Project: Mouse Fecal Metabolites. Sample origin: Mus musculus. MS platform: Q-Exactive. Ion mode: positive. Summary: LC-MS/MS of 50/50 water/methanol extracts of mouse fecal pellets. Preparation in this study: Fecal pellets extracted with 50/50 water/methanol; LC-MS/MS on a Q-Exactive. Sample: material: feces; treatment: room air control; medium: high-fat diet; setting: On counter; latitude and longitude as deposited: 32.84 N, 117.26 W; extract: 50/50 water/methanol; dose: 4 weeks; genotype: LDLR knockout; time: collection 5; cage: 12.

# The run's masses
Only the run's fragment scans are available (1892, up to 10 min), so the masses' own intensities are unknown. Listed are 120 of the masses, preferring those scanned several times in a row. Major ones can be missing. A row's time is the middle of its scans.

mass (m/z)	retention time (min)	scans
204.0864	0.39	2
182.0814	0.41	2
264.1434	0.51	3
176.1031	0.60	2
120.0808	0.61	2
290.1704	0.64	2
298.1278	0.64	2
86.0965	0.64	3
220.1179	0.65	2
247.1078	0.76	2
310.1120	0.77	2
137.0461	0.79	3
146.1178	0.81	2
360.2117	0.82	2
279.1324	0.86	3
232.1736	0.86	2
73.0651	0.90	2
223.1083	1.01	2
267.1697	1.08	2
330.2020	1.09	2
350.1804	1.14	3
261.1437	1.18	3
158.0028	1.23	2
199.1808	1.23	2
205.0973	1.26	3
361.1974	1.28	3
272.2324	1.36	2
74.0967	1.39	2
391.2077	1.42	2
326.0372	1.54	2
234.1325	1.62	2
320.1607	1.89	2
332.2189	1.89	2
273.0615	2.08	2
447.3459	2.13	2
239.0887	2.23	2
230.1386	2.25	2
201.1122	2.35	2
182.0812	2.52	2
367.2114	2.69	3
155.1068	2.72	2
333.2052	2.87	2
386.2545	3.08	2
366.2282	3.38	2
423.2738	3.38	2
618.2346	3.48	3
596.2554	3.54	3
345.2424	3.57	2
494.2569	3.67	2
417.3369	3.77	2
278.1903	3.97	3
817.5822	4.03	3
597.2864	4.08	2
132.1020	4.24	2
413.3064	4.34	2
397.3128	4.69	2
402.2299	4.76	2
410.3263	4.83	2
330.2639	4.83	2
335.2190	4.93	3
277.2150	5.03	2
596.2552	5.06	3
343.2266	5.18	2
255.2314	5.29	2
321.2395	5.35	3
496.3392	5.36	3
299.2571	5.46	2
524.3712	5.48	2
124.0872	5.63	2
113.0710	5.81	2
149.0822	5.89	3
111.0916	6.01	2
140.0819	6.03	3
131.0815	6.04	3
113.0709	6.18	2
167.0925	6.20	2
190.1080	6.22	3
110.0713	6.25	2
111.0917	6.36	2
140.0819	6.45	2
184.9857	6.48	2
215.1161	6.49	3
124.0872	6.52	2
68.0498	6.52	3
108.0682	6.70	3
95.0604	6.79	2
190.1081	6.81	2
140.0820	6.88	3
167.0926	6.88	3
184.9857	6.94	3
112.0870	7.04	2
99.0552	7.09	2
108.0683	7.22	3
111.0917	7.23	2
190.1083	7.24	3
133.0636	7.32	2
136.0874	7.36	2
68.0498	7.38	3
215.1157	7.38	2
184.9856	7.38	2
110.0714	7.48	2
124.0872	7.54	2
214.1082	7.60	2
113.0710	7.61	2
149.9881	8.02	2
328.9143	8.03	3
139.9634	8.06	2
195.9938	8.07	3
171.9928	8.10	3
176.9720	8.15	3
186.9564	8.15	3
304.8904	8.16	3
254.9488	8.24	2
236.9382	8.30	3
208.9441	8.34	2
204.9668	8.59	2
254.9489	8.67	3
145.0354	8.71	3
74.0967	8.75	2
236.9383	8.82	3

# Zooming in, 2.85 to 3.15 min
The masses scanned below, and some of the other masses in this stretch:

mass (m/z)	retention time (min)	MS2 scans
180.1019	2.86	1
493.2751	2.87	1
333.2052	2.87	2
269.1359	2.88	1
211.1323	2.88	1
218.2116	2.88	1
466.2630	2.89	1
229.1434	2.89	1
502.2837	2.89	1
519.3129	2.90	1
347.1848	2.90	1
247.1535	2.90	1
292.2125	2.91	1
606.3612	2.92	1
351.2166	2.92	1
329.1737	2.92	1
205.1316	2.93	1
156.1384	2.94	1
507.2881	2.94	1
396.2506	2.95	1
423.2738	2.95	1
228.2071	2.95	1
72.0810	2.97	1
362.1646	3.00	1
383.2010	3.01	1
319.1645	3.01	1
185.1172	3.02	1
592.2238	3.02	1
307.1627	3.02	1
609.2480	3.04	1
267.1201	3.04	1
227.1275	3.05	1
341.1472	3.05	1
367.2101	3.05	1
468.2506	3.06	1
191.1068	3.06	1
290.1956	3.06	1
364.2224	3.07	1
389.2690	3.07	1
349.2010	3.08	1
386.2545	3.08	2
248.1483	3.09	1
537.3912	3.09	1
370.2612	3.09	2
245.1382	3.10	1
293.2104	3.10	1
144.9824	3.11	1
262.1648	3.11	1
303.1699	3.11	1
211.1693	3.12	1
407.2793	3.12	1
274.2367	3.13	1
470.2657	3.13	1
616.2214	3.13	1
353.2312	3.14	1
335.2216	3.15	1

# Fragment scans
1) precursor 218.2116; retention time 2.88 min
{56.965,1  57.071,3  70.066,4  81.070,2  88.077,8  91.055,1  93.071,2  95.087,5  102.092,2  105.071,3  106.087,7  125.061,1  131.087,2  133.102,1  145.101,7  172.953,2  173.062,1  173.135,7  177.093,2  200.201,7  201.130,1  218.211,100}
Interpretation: The ion is C12H28NO2+. Confidence 0.94.
Assigned peaks: 57.071 C4H9+ | 81.070 C6H9+ | 93.071 C7H9+ | 95.087 C7H11+ | 200.201 C12H26NO+ (loss of H2O) | 218.211 C12H28NO2+ (precursor)

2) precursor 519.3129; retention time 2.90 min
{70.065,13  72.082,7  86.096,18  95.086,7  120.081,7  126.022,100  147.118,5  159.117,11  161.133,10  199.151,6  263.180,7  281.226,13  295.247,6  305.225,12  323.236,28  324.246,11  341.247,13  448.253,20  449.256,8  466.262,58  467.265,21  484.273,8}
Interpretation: Likely formula C25H43NO7S ([M+NH4]+, ion C25H47N2O7S+). Confidence 0.74. Class: Steroids and steroid derivatives.
Assigned peaks: 70.065 C4H8N+ | 72.082 C4H10N+ | 86.096 C5H12N+ | 95.086 C7H11+ | 120.081 C8H10N+ | 126.022 C2H8NO3S+ | 159.117 C12H15+ | 161.133 C12H17+ | 199.151 C12H23S+ | 281.226 C21H29+ | 295.247 C19H35S+ | 341.247 C23H33O2+ | 448.253 C25H38NO4S+ | 466.262 C25H40NO5S+ (loss of 2 H2O + NH3) | 484.273 C25H42NO6S+ (loss of H2O + NH3)
Chance of each structure for C25H43NO7S [M+NH4]+: CC(CC(=O)NCCS(=O)(=O)O)C1CCC2C3C(O)C(O)C4CC(O)CCC4(C)C3CCC12C (in silico), p=0.10 | CC(CC(=O)NCCS(=O)(=O)O)C1CCC2C3C(O)CC4CC(O)CCC4(C)C3CC(O)C12C, p=0.08 | none of these, p=0.82

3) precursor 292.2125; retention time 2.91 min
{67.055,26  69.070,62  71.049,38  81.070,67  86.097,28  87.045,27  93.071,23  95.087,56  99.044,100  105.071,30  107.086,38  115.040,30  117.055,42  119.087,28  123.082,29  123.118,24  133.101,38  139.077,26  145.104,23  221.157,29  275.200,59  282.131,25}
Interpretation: Ion formula probably C14H30NO5+. Another ion of the same compound would help confirm this. Confidence 0.51.
Assigned peaks: 67.055 C5H7+ | 69.070 C5H9+ | 71.049 C4H7O+ | 81.070 C6H9+ | 86.097 C5H12N+ | 87.045 C4H7O2+ | 93.071 C7H9+ | 95.087 C7H11+ | 99.044 C5H7O2+ | 105.071 C8H9+ | 107.086 C8H11+ | 115.040 C5H7O3+ | 117.055 C5H9O3+ | 123.118 C9H15+ | 133.101 C10H13+

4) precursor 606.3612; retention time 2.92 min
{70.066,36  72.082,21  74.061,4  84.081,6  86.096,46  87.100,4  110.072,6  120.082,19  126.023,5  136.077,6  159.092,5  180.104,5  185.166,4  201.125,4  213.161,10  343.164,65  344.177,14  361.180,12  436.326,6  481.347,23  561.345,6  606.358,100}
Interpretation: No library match. No formula scored well. Low-mass fragments fit 86.096 C5H12N+, 84.081 C5H10N+, 74.061 C3H8NO+, 72.082 C4H10N+, 70.066 C4H8N+. Often a marker: 86.096 (leucine or isoleucine immonium), 70.066 (proline immonium); isomers are possible.

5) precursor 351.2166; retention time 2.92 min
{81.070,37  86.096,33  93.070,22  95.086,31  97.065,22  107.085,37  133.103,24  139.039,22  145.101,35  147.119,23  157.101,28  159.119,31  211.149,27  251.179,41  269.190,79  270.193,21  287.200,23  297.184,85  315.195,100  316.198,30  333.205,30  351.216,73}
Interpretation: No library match. No formula scored well. Precursor loses H2O to 333.205, 2 H2O to 315.195, 3 H2O to 297.184, CH2O2 + H2O to 287.200. Low-mass fragments fit 157.101 C12H13+, 145.101 C11H13+, 107.085 C8H11+, 95.086 C7H11+, 93.070 C7H9+, 86.096 C5H12N+, 81.070 C6H9+. Often a marker: 86.096 (leucine or isoleucine immonium); isomers are possible.

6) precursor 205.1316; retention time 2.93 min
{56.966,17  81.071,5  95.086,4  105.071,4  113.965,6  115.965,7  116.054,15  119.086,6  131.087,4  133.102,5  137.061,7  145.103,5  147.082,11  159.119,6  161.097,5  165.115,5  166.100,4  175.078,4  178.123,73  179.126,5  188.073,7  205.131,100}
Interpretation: Ion formula probably C10H18N2NaO+. This scan alone may not settle the call. Some main peaks are unassigned, so the spectrum may be mixed.

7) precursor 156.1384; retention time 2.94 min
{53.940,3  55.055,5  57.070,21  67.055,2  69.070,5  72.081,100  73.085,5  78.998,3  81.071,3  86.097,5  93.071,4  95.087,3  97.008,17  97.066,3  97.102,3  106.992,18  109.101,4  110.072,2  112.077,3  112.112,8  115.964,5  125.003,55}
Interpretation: Likely formula C9H17NO ([M+H]+, ion C9H18NO+). Confidence 0.78.
Assigned peaks: 55.055 C4H7+ | 57.070 C4H9+ (loss of C5H9NO) | 69.070 C5H9+ (loss of C4H9NO) | 72.081 C4H10N+ (loss of C5H8O) | 86.097 C5H12N+ (loss of C4H6O) | 112.112 C7H14N+ (loss of C2H4O)

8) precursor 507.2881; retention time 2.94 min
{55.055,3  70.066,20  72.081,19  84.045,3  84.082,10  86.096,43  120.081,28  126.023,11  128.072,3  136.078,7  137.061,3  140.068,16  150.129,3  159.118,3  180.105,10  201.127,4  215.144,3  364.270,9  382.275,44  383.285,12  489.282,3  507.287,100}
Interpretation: Ion formula probably C27H43N2O5S+. Another ion of the same compound would help confirm this. Confidence 0.52.
Assigned peaks: 55.055 C4H7+ | 70.066 C4H8N+ | 72.081 C4H10N+ | 84.045 C4H6NO+ | 84.082 C5H10N+ | 86.096 C5H12N+ | 120.081 C8H10N+ | 128.072 C6H10NO2+ | 150.129 C10H16N+ | 180.105 C7H18NO2S+ | 201.127 C14H17O+ | 215.144 C15H19O+ | 489.282 C27H41N2O4S+ (loss of H2O) | 507.287 C27H43N2O5S+ (precursor)

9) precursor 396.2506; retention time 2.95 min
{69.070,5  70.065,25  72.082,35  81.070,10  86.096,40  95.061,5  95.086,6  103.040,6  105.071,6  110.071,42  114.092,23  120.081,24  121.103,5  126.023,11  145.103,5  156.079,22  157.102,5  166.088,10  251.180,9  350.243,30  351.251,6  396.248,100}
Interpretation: Likely formula C20H33N3O5 ([M+H]+, ion C20H34N3O5+). Confidence 0.87. Class: Carboxylic acids and derivatives.
Assigned peaks: 69.070 C5H9+ | 70.065 C4H8N+ | 72.082 C4H10N+ | 81.070 C6H9+ | 86.096 C5H12N+ | 95.061 C5H7N2+ | 95.086 C7H11+ | 103.040 C4H7O3+ | 105.071 C8H9+ | 110.071 C5H8N3+ | 114.092 C6H12NO+ | 120.081 C8H10N+ | 157.102 C12H13+ | 251.180 C19H23+ | 350.243 C19H32N3O3+ (loss of CH2O2) | 396.248 C20H34N3O5+ (precursor)
Chance of each structure for C20H33N3O5 [M+H]+: O=C(O)CCCCCCCCCCCCC(=O)NC(Cc1cnc[nH]1)C(=O)O (in silico), p=0.15 | CCCCCCCCCCOC(=O)CCC(=O)NC(Cc1cnc[nH]1)C(=O)O (in silico), p=0.03 | none of these, p=0.82

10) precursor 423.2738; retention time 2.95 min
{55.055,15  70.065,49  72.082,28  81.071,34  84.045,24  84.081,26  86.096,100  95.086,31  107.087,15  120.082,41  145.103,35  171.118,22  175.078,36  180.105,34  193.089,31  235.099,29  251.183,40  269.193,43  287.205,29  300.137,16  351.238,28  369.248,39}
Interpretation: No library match. No formula scored well. Low-mass fragments fit 171.118 C13H15+, 107.087 C8H11+, 95.086 C7H11+, 86.096 C5H12N+, 84.081 C5H10N+, 84.045 C4H6NO+, 81.071 C6H9+, 72.082 C4H10N+, 70.065 C4H8N+, 55.055 C4H7+. Often a marker: 86.096 (leucine or isoleucine immonium), 84.081 (lysine or pipecolate immonium), 84.045 (glutamate or glutamine fragment); isomers are possible.

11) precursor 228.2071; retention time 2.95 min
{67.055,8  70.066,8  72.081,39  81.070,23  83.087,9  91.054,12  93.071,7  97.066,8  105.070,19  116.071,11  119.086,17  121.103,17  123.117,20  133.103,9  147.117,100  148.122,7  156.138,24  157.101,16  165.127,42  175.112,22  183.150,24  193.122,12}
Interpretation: Ion formula probably C12H26N3O+. This spectrum alone may not be enough to confirm it.

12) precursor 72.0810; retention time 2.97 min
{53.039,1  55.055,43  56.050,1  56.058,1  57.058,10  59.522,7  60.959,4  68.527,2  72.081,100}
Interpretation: The ion is C4H10N+. Confidence 1.00.
Assigned peaks: 55.055 C4H7+ (loss of NH3) | 72.081 C4H10N+ (precursor)

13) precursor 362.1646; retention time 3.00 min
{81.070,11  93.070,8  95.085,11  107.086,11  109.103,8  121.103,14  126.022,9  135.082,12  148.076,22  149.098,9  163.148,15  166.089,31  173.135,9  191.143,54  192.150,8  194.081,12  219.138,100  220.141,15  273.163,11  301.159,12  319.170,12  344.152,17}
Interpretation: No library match. No formula scored well. Low-mass fragments fit 163.148 C12H19+, 107.086 C8H11+, 95.085 C7H11+, 93.070 C7H9+, 81.070 C6H9+.

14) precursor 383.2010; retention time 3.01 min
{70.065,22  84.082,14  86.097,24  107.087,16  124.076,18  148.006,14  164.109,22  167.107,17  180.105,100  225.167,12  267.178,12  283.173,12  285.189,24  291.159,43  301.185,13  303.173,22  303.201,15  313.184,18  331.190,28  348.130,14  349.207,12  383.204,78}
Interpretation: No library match. No formula scored well. Low-mass fragments fit 107.087 C8H11+, 86.097 C5H12N+, 84.082 C5H10N+, 70.065 C4H8N+. Often a marker: 86.097 (leucine or isoleucine immonium), 70.065 (proline immonium); isomers are possible.

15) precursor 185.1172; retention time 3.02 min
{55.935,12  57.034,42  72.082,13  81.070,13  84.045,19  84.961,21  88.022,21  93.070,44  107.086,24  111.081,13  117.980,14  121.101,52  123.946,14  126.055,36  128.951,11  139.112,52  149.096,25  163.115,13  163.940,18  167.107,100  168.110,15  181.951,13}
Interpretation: Likely formula C10H16O3 ([M+H]+, ion C10H17O3+). Confidence 0.85.
Assigned peaks: 57.034 C3H5O+ | 81.070 C6H9+ | 93.070 C7H9+ (loss of C3H8O3) | 107.086 C8H11+ (loss of C2H6O3) | 111.081 C7H11O+ (loss of C3H6O2) | 121.101 C9H13+ (loss of CH2O2 + H2O) | 139.112 C9H15O+ (loss of CH2O2) | 149.096 C10H13O+ (loss of 2 H2O) | 167.107 C10H15O2+ (loss of H2O)

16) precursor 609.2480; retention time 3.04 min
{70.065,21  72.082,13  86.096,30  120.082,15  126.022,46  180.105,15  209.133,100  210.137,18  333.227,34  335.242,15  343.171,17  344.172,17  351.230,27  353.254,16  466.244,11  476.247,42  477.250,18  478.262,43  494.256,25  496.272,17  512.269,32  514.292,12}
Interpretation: Likely formula C26H41NO10S2 ([M+NH4]+, ion C26H45N2O10S2+). This scan alone may not settle the call. Confidence 0.77.
Assigned peaks: 70.065 C4H8N+ | 72.082 C4H10N+ | 86.096 C5H12N+ | 126.022 C2H8NO3S+ | 180.105 C7H18NO2S+ | 353.254 C17H37O7+ | 512.269 C26H42NO7S+ (loss of H3NO3S)

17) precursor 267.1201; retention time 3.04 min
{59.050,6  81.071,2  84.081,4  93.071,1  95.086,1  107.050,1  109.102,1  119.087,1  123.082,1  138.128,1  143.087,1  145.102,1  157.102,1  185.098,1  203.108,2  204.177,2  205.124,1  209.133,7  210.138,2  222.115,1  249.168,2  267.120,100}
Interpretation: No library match. No formula scored well. Low-mass fragments fit 157.102 C12H13+, 143.087 C11H11+, 109.102 C8H13+, 95.086 C7H11+, 93.071 C7H9+, 84.081 C5H10N+, 81.071 C6H9+, 59.050 C3H7O+. Often a marker: 84.081 (lysine or pipecolate immonium); isomers are possible.

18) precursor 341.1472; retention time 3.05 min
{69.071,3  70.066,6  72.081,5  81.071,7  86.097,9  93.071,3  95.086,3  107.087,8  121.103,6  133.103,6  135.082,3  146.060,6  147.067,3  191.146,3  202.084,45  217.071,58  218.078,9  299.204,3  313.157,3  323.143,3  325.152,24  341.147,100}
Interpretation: Ion formula probably C17H22N2NaO4+. This scan alone may not settle the call. Confidence 0.75.
Assigned peaks: 69.071 C5H9+ | 70.066 C4H8N+ | 72.081 C4H10N+ | 81.071 C6H9+ | 86.097 C5H12N+ | 93.071 C7H9+ | 95.086 C7H11+ | 107.087 C8H11+ | 135.082 C9H11O+ | 146.060 C9H8NO+ | 202.084 C10H13NNaO2+ | 218.078 C10H13NNaO3+ | 341.147 C17H22N2NaO4+ (precursor)

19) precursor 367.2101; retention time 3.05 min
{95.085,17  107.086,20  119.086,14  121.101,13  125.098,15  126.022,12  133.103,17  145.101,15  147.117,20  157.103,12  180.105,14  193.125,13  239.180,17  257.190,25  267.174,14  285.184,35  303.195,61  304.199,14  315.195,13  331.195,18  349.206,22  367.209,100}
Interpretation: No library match. No formula scored well. Precursor loses CH2O2 + H2O to 303.195. Low-mass fragments fit 147.117 C11H15+, 145.101 C11H13+, 121.101 C9H13+, 119.086 C9H11+, 107.086 C8H11+, 95.085 C7H11+.

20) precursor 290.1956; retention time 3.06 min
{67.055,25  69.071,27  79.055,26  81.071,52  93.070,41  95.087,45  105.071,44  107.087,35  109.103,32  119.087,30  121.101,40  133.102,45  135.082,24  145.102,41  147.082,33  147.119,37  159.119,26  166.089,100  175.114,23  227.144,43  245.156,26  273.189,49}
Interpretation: Likely formula C14H24O5 ([M+NH4]+, ion C14H28NO5+). This scan alone may not settle the call. Confidence 0.81.
Assigned peaks: 67.055 C5H7+ | 69.071 C5H9+ | 79.055 C6H7+ | 81.071 C6H9+ | 93.070 C7H9+ | 95.087 C7H11+ | 105.071 C8H9+ | 107.087 C8H11+ | 121.101 C9H13+ | 133.102 C10H13+ | 145.102 C11H13+

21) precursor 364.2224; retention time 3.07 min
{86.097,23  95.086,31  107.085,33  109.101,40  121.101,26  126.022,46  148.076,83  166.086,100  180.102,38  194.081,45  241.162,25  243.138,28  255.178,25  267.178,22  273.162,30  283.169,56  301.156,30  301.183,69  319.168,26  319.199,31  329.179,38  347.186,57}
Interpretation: Ion formula probably C19H30N3O4+. This scan alone may not settle the call. Confidence 0.70.
Assigned peaks: 86.097 C5H12N+ | 95.086 C7H11+ | 107.085 C8H11+ | 109.101 C8H13+ | 121.101 C9H13+ | 148.076 C9H10NO+ | 166.086 C9H12NO2+ | 180.102 C10H14NO2+ | 194.081 C10H12NO3+ | 243.138 C16H19O2+ | 273.162 C16H21N2O2+ (loss of C3H9NO2) | 301.156 C17H21N2O3+ | 319.199 C18H27N2O3+ (loss of CH3NO)

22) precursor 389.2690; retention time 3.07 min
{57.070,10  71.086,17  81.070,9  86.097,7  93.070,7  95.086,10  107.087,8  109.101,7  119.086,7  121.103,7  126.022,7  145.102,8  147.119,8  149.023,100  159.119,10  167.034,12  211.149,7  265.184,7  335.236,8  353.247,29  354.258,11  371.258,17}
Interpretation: Likely formula C24H36O4 ([M+H]+, ion C24H37O4+). Confidence 0.80.
Assigned peaks: 57.070 C4H9+ | 71.086 C5H11+ | 81.070 C6H9+ | 93.070 C7H9+ | 95.086 C7H11+ | 107.087 C8H11+ | 109.101 C8H13+ | 119.086 C9H11+ | 145.102 C11H13+ | 149.023 C8H5O3+ | 167.034 C8H7O4+ | 211.149 C16H19+ | 335.236 C24H31O+ (loss of 3 H2O) | 353.247 C24H33O2+ (loss of 2 H2O) | 371.258 C24H35O3+ (loss of H2O)
Chance of each structure for C24H36O4 [M+H]+: 3,12-Diketocholanic acid, CC(CCC(=O)O)C1CCC2C3CCC4CC(=O)CCC4(C)C3CC(=O)C12C, p=0.06 | CC(=O)OC1CCC2(C)C(CC=C3C2CCC2(C)C3CCC2C(C)C(=O)O)C1, p=0.06 | none of these, p=0.88

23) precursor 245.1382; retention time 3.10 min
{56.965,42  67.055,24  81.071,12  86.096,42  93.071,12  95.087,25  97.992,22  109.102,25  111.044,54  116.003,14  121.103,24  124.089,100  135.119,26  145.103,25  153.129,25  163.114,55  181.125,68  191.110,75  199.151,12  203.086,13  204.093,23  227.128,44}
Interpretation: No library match. No formula scored well. Precursor loses H2O to 227.128. Low-mass fragments fit 109.102 C8H13+, 95.087 C7H11+, 93.071 C7H9+, 86.096 C5H12N+, 81.071 C6H9+, 67.055 C5H7+. Often a marker: 86.096 (leucine or isoleucine immonium); isomers are possible.

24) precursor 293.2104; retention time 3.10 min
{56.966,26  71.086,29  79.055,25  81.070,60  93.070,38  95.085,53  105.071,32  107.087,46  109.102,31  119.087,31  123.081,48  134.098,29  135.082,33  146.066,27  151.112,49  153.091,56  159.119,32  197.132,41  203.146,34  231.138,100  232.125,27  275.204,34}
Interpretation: Likely formula C18H28O3 ([M+H]+, ion C18H29O3+). Confidence 0.87.
Assigned peaks: 71.086 C5H11+ | 79.055 C6H7+ | 81.070 C6H9+ | 93.070 C7H9+ | 95.085 C7H11+ | 105.071 C8H9+ | 107.087 C8H11+ | 109.102 C8H13+ | 123.081 C8H11O+ | 151.112 C10H15O+ | 153.091 C9H13O2+ | 197.132 C15H17+ | 231.138 C15H19O2+

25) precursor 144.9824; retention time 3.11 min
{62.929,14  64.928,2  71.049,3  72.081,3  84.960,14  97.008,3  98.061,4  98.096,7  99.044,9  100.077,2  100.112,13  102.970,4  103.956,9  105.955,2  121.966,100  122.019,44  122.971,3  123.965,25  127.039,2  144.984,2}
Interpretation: Likely inorganic or metal-containing ion. Confidence 0.80.

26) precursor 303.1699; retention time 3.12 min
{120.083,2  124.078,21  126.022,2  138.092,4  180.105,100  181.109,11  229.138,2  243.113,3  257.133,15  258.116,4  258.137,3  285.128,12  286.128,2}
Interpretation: Ion formula probably C17H23N2O3+. Possibly formed in the source. Some main peaks are unassigned, so the spectrum may be mixed.

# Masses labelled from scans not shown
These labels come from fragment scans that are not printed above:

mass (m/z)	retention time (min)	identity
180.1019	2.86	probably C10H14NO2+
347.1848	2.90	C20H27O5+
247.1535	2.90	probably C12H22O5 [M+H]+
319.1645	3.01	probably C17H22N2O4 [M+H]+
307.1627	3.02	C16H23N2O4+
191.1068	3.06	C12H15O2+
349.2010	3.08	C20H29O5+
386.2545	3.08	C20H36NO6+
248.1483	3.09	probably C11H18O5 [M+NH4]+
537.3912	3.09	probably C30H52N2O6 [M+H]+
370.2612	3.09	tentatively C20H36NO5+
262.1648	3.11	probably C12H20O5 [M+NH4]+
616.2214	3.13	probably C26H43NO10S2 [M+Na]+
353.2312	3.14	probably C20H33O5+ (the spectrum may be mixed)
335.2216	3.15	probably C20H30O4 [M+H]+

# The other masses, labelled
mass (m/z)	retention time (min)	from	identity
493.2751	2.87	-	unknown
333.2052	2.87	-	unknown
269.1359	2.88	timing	probably [M+Na]+ of the molecule that gives 247.1535 (C12H22O5)
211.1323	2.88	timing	probably [M+H-2H2O]+ of the molecule that gives 247.1535 (C12H22O5)
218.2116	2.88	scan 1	C12H28NO2+
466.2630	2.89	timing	probably [M+H-2H2O]+ of the molecule that gives 519.3129 (C25H43NO7S)
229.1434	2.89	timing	probably [M+H-H2O]+ of the molecule that gives 247.1535 (C12H22O5)
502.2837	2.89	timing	probably [M+H]+ of the molecule that gives 519.3129 (C25H43NO7S)
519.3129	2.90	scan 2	probably C25H43NO7S [M+NH4]+
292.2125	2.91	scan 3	tentatively C14H30NO5+
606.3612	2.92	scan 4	unknown
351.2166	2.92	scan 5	unknown
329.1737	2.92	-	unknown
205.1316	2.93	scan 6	tentatively C10H18N2NaO+ (the spectrum may be mixed)
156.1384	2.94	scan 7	probably C9H17NO [M+H]+
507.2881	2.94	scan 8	tentatively C27H43N2O5S+
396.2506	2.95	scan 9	probably C20H33N3O5 [M+H]+
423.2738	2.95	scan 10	unknown
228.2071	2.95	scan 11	tentatively C12H26N3O+
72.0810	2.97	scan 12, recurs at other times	C4H10N+ (perhaps background, or a peak's tail)
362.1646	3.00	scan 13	unknown
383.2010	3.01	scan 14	unknown
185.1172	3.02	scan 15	probably C10H16O3 [M+H]+
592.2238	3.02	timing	probably [M+H]+ of the molecule that gives 609.2480 (C26H41NO10S2)
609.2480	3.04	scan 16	probably C26H41NO10S2 [M+NH4]+
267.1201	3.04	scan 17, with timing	probably [M+Na]+ of the molecule that gives 262.1648 (C12H20O5)
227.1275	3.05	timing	probably [M+H-H2O]+ of the molecule that gives 262.1648 (C12H20O5)
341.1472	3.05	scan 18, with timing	probably [M+Na]+ of the molecule that gives 319.1645 (C17H22N2O4)
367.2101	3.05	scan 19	unknown
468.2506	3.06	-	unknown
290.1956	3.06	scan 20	probably C14H24O5 [M+NH4]+
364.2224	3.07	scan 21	tentatively C19H30N3O4+
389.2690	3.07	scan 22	probably C24H36O4 [M+H]+
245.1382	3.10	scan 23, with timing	probably [M+H]+ of the molecule that gives 262.1648 (C12H20O5)
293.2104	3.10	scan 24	probably C18H28O3 [M+H]+
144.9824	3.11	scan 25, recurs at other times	probably an inorganic or metal-containing ion (perhaps background, or a peak's tail)
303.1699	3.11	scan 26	tentatively C17H23N2O3+ (the spectrum may be mixed)
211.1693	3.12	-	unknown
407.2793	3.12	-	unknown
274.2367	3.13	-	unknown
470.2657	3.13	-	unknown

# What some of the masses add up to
- At 2.90 min, 3 masses probably come from one molecule, C25H43NO7S: 519.3129 [M+NH4]+, 502.2837 [M+H]+ and 466.2630 [M+H-2H2O]+.
- At 2.90 min, 4 masses probably come from one molecule, C12H22O5: 247.1535 [M+H]+, 269.1359 [M+Na]+, 229.1434 [M+H-H2O]+ and 211.1323 [M+H-2H2O]+.
- At 3.01 min, 2 masses probably come from one molecule, C17H22N2O4: 319.1645 [M+H]+ and 341.1472 [M+Na]+.
- At 3.04 min, 2 masses probably come from one molecule, C26H41NO10S2: 609.2480 [M+NH4]+ and 592.2238 [M+H]+.
- At 3.11 min, 4 masses probably come from one molecule, C12H20O5: 262.1648 [M+NH4]+, 245.1382 [M+H]+, 267.1201 [M+Na]+ and 227.1275 [M+H-H2O]+.